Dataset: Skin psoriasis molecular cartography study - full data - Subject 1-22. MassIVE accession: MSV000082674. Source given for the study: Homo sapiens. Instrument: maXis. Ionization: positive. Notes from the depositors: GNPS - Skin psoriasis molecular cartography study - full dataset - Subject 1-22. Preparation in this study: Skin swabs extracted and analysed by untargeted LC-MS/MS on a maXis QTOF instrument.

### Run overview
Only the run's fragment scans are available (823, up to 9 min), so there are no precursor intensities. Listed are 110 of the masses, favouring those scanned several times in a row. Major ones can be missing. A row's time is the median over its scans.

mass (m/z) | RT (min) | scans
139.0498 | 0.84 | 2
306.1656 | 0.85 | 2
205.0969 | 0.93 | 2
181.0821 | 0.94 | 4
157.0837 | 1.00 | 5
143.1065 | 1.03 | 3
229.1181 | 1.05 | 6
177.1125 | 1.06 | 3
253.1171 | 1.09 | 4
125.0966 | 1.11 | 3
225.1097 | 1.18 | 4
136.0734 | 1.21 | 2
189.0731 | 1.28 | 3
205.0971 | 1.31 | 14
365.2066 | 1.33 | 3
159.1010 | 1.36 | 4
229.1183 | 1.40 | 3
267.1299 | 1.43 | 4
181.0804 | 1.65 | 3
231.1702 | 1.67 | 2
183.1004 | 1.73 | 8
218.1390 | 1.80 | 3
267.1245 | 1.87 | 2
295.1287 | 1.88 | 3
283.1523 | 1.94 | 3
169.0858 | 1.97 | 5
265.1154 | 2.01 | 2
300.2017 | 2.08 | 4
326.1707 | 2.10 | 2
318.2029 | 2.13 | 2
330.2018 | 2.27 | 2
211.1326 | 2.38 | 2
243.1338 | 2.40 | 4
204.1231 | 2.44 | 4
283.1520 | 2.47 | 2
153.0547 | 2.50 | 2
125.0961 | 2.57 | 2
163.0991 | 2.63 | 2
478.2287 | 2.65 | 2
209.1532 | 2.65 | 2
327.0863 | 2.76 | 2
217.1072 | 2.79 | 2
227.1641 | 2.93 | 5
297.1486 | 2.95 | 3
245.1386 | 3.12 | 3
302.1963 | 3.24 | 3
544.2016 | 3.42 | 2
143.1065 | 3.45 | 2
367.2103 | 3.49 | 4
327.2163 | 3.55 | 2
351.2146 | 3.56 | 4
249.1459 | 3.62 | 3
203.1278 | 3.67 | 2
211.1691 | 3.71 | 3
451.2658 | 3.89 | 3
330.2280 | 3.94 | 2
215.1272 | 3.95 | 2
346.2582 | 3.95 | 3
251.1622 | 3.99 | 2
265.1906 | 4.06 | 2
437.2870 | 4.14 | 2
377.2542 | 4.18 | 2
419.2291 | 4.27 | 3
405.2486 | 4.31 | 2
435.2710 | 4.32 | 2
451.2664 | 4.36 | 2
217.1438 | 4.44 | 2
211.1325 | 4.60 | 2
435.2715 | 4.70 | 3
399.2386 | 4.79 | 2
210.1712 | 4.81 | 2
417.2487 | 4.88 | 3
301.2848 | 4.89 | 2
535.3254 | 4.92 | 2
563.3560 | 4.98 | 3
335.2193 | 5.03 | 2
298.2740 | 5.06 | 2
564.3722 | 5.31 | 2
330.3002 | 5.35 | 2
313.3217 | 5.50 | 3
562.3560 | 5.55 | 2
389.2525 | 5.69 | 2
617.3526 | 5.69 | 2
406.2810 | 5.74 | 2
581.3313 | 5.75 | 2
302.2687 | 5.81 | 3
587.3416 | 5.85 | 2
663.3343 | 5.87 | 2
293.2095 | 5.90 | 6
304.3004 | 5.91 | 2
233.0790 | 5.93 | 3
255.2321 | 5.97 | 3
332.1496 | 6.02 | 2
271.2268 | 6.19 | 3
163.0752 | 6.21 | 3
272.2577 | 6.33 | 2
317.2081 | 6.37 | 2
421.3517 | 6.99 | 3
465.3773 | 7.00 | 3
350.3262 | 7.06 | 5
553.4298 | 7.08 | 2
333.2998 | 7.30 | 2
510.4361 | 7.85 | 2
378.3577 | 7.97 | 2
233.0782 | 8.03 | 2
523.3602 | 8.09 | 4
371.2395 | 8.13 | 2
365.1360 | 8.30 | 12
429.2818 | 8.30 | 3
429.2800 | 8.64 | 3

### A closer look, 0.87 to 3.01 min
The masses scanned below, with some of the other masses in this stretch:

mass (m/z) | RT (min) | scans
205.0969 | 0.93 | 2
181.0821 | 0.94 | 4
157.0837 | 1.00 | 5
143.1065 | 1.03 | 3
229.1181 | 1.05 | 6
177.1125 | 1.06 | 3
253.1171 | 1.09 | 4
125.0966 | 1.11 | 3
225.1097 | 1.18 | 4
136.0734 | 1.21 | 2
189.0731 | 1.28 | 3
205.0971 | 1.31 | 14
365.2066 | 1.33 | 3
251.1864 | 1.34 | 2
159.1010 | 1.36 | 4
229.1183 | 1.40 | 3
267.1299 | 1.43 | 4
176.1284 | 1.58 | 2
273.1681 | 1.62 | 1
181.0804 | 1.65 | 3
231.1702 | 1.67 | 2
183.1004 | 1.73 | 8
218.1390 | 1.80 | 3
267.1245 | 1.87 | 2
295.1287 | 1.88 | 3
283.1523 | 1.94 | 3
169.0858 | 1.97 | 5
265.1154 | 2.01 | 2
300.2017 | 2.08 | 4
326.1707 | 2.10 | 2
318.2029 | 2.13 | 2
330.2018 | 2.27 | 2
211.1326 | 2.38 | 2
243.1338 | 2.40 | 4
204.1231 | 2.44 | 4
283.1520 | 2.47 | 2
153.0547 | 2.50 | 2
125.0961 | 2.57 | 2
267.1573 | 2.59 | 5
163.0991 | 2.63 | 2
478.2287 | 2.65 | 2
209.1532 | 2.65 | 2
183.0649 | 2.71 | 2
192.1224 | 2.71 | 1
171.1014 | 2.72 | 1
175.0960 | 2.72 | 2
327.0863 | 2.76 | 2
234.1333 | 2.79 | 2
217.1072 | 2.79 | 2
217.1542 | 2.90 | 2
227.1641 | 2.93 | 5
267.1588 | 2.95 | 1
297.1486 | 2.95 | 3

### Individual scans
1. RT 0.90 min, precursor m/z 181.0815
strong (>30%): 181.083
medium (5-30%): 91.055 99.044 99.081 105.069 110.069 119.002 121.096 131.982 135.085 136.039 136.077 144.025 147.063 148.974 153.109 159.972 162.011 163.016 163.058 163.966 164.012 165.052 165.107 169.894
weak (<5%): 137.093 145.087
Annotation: Low-mass fragments fit 121.096 C4H13N2O2+.

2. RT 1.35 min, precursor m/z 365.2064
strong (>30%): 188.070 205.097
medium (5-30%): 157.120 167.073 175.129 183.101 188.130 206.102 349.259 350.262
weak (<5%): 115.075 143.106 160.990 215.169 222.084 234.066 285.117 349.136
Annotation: Tentative formulas, best first: C19H29N2O5+ 0.23.

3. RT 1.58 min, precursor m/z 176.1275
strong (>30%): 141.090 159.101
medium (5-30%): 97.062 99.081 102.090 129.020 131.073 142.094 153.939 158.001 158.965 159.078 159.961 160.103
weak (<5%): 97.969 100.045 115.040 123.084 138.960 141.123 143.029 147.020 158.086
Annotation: C8H18NO3+; most likely C8H14O3 as [M+NH4]+. No structure assigned. This scan alone may not settle the call. Estimated probability 0.88.
Fragment ions: 159.101 C8H15O3+ (NH3 lost); 141.090 C8H13O2+ (H2O + NH3 lost); 99.081 C6H11O+ (C2H7NO2 lost)

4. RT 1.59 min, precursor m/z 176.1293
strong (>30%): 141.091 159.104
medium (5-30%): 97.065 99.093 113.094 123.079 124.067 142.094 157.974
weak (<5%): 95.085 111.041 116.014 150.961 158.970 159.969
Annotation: Mass differences fit NH3 to 159.104. Low-mass fragments fit 99.093 C5H11N2+.

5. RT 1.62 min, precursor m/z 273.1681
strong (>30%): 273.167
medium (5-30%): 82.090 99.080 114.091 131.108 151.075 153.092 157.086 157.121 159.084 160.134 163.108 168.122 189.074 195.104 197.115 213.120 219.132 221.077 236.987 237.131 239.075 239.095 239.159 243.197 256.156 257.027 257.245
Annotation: Ion formula probably C12H26NaO5+. Another ion of the same compound would help confirm this.

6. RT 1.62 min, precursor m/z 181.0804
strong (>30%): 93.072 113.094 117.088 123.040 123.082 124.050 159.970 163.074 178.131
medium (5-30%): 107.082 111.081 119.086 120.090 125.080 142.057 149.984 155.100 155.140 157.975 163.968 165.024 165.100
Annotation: Low-mass fragments fit 119.086 C9H11+.

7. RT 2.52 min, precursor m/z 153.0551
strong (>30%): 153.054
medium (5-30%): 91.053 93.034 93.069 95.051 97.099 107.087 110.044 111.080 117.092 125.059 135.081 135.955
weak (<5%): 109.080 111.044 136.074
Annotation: Composition C8H9O3+; not identified further. This scan alone may not settle the call.

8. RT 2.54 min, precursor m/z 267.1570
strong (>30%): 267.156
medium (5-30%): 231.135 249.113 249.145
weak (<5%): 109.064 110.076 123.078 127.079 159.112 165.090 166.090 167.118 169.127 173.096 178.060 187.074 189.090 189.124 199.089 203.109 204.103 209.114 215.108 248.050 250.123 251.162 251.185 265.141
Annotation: Mass differences fit H2O to 249.145, 2 H2O to 231.135.

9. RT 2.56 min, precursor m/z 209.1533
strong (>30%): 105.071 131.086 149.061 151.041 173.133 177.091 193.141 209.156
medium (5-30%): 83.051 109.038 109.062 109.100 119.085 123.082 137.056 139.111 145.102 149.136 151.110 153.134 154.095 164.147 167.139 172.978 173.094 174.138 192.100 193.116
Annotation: Mass differences fit 2 H2O to 173.133. Low-mass fragments fit 119.085 C9H11+.

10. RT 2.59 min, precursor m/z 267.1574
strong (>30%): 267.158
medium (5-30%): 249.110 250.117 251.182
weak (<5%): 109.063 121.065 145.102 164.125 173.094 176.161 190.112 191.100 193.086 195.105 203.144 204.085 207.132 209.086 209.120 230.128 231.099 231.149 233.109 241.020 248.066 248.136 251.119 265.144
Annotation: Ion formula probably C15H23O4+. This scan alone may not settle the call.

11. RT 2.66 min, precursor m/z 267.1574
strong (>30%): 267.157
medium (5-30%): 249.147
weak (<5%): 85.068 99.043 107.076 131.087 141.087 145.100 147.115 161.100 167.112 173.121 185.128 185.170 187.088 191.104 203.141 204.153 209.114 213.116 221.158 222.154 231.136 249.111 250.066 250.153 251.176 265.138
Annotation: Ion formula probably C15H23O4+.

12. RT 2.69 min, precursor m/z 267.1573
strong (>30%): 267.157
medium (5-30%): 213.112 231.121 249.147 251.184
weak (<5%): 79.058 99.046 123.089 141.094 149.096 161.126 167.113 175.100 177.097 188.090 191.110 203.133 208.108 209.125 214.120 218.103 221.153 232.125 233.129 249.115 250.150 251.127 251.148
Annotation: Ion formula probably C15H23O4+. This scan alone may not settle the call.

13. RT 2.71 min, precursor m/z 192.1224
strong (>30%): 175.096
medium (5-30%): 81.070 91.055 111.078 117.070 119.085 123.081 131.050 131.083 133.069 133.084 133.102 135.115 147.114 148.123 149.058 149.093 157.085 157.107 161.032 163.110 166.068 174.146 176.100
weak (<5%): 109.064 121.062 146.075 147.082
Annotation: Composition C8H18NO4+; not identified further. Estimated probability 0.98.
Fragment ions: 175.096 C8H15O4+ (NH3 lost); 157.085 C8H13O3+ (H2O + NH3 lost); 109.064 C7H9O+; 91.055 C7H7+; 81.070 C6H9+

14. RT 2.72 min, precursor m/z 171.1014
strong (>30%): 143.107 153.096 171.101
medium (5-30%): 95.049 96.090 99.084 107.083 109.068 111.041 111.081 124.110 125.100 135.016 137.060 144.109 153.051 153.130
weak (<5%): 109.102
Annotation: Composition C9H15O3+; not identified further. This scan alone may not settle the call.

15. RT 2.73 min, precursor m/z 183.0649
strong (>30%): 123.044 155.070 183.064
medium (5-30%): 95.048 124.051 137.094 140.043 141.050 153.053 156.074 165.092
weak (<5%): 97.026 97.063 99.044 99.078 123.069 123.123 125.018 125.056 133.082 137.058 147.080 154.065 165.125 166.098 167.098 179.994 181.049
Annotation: [M+H]+ of C9H10O4; best candidate, uncertain: Syringaldehyde, COc1cc(C=O)cc(OC)c1O. Estimated probability 0.66. Likely class: Phenols. This scan alone may not settle the call.
Fragment ions: 183.064 precursor; 155.070 C8H11O3+ (CO lost); 137.058 C8H9O2+ (CH2O2 lost); 124.051 C7H8O2+•; 123.044 C7H7O2+ (C2H4O2 lost); 99.044 C5H7O2+ (C4H4O2 lost); 95.048 C6H7O+ (C3H4O3 lost)
Possible structures for C9H10O4 [M+H]+ (probability): Syringaldehyde, COc1cc(C=O)cc(OC)c1O, p=66%; something else, p=34%

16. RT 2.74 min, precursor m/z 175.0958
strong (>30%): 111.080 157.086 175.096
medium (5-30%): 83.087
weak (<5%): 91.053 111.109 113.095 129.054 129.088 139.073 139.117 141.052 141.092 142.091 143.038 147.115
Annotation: [M+H]+ of C8H14O4; best candidate, uncertain: Suberic acid, O=C(O)CCCCCCC(=O)O. This scan alone may not settle the call. Estimated probability 0.56.
Fragment ions: 175.096 precursor; 157.086 C8H13O3+ (H2O lost); 129.054 C6H9O3+ (C2H6O lost); 111.080 C7H11O+ (CH2O2 + H2O lost)
Possible structures for C8H14O4 [M+H]+ (probability): Suberic acid, O=C(O)CCCCCCC(=O)O, p=56%; something else, p=44%

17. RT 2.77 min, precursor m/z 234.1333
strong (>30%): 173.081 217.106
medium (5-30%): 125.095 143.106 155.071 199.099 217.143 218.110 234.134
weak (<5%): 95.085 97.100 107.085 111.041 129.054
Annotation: [M+NH4]+ of C10H16O5; best candidate, uncertain: Lactone G (AA-DEG), O=C1CCCCC(=O)OCCOCCO1. Estimated probability 0.54.
Fragment ions: 234.134 precursor; 217.106 C10H17O5+ (NH3 lost); 173.081 C8H13O4+ (C2H7NO lost); 155.071 C8H11O3+; 143.106 C8H15O2+ (C2H5NO3 lost); 125.095 C8H13O+; 95.085 C7H11+
Possible structures for C10H16O5 [M+NH4]+ (probability): Lactone G (AA-DEG), O=C1CCCCC(=O)OCCOCCO1, p=54%; 6-O-ethenyl 1-O-(2-hydroxyethyl) hexanedioate, C=COC(=O)CCCCC(=O)OCCO, p=4%; 6-(2-ethenoxyethoxy)-6-oxohexanoic acid, C=COCCOC(=O)CCCCC(=O)O, p=3%; something else, p=39%

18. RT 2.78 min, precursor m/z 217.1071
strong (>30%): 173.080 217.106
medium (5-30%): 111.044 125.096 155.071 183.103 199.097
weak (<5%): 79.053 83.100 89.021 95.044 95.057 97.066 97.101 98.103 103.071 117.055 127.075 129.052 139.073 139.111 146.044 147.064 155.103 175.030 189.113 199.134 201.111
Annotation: Appears at about the same time as scan 17, and the two masses fit one molecule, C10H16O5, as [M+NH4]+ there and [M+H]+ here. The ion is then C10H17O5+.
Fragment ions: 217.106 precursor; 199.097 C10H15O4+ (H2O lost); 189.113 C9H17O4+ (CO lost); 173.080 C8H13O4+ (C2H4O lost); 155.071 C8H11O3+ (C2H6O2 lost); 139.111 C9H15O+ (CH2O4 lost); 127.075 C7H11O2+ (C3H6O3 lost); 125.096 C8H13O+ (C2H4O4 lost); 117.055 C5H9O3+; 111.044 C6H7O2+; 97.101 C7H13+

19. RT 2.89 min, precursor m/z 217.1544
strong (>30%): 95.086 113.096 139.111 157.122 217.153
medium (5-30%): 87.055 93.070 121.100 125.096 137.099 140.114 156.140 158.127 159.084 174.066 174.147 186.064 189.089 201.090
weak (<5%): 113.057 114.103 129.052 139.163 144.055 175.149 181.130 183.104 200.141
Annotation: C10H21N2O3+; most likely C10H20N2O3 as [M+H]+. No structure assigned. Estimated probability 0.71.
Fragment ions: 217.153 precursor; 157.122 C9H17O2+ (CH4N2O lost); 139.111 C9H15O+ (CH6N2O2 lost); 125.096 C8H13O+ (C2H8N2O2 lost); 121.100 C9H13+; 113.096 C7H13O+; 95.086 C7H11+; 93.070 C7H9+; 87.055 C3H7N2O+

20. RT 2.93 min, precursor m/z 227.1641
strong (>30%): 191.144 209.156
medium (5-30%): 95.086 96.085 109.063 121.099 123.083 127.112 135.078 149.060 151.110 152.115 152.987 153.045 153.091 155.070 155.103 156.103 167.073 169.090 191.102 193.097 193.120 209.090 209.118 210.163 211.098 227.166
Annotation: Composition C13H23O3+; not identified further.

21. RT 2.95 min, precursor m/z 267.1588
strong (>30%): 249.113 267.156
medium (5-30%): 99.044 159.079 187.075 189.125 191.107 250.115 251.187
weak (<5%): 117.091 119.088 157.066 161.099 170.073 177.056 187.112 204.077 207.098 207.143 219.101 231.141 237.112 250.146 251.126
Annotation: Ion formula probably C13H24NaO4+. Another ion of the same compound would help confirm this.

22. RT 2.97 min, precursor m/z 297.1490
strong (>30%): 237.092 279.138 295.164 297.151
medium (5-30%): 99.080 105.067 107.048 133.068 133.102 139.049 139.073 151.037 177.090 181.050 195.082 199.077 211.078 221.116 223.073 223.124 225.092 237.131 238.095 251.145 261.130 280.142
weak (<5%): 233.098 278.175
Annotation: C19H21O3+; most likely C19H20O3 as [M+H]+. No structure assigned. This scan alone may not settle the call. Estimated probability 0.76.
Fragment ions: 297.151 precursor; 279.138 C19H19O2+ (H2O lost); 237.092 C16H13O2+ (C3H8O lost); 225.092 C15H13O2+ (C4H8O lost); 221.116 C13H17O3+ (C6H4 lost); 177.090 C11H13O2+; 133.102 C10H13+; 99.080 C6H11O+
Possible structures for C19H20O3 [M+H]+ (probability): Cryptotanshinone, CC1COC2=C1C(=O)C(=O)c1c2ccc2c1CCCC2(C)C, p=17%; something else, p=83%

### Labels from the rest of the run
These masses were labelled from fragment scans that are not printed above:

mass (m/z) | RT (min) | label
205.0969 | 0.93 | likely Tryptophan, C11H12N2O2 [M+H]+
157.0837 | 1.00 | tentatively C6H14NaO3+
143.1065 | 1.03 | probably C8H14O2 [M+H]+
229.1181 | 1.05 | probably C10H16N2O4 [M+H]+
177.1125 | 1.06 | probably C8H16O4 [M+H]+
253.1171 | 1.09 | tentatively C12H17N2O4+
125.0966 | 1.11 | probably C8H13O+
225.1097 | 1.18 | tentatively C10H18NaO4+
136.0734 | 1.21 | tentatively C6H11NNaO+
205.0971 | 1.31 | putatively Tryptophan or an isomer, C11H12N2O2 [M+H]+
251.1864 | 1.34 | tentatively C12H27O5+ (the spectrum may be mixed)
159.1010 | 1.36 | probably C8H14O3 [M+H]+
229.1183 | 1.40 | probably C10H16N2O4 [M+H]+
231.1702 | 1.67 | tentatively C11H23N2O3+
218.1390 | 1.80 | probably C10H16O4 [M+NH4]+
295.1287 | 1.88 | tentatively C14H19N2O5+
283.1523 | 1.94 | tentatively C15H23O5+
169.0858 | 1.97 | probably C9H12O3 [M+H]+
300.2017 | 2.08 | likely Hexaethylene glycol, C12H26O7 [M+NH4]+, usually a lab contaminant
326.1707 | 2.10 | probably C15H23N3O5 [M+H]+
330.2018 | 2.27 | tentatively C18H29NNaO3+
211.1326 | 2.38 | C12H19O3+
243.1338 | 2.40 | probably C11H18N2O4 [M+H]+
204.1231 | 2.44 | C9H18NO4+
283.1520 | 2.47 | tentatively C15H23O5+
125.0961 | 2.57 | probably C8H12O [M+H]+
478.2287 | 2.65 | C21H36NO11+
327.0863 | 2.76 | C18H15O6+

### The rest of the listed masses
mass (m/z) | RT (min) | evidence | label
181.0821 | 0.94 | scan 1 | unknown
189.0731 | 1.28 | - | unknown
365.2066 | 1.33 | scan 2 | unknown
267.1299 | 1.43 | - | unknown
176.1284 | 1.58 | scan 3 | probably C8H14O3 [M+NH4]+
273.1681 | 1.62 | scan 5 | tentatively C12H26NaO5+
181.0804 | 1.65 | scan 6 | unknown
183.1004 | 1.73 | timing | probably [M+H-H2O]+ of the molecule that gives 218.1390 (C10H16O4)
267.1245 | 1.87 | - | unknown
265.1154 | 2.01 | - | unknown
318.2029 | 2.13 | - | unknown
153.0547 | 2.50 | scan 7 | probably C8H9O3+
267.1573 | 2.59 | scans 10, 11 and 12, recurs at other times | tentatively C15H23O4+ (perhaps background, or a peak's tail)
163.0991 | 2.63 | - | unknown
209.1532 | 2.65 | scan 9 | unknown
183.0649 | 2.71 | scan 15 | tentatively Syringaldehyde, C9H10O4 [M+H]+
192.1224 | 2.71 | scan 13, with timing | probably [M+NH4]+ of the molecule that gives 175.0960 (tentatively Suberic acid)
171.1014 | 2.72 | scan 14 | probably C9H15O3+
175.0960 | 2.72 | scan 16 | tentatively Suberic acid, C8H14O4 [M+H]+
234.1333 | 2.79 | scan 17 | tentatively Lactone G (AA-DEG), C10H16O5 [M+NH4]+, usually a lab contaminant
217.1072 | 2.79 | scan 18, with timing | probably [M+H]+ of the molecule that gives 234.1333 (tentatively Lactone G (AA-DEG)), usually a lab contaminant
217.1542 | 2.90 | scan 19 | probably C10H20N2O3 [M+H]+
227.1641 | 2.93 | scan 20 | probably C13H23O3+
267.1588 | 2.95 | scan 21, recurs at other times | tentatively C13H24NaO4+ (perhaps background, or a peak's tail)
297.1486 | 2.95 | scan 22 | probably C19H20O3 [M+H]+

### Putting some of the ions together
- At 1.80 min, 2 masses probably come from one molecule, C10H16O4: 218.1390 [M+NH4]+ and 183.1004 [M+H-H2O]+.
- At 2.72 min, 2 masses probably come from one molecule, tentatively Suberic acid (C8H14O4): 175.0960 [M+H]+ and 192.1224 [M+NH4]+.
- At 2.79 min, 2 masses probably come from one molecule, tentatively Lactone G (AA-DEG) (C10H16O5), usually a lab contaminant: 234.1333 [M+NH4]+ and 217.1072 [M+H]+.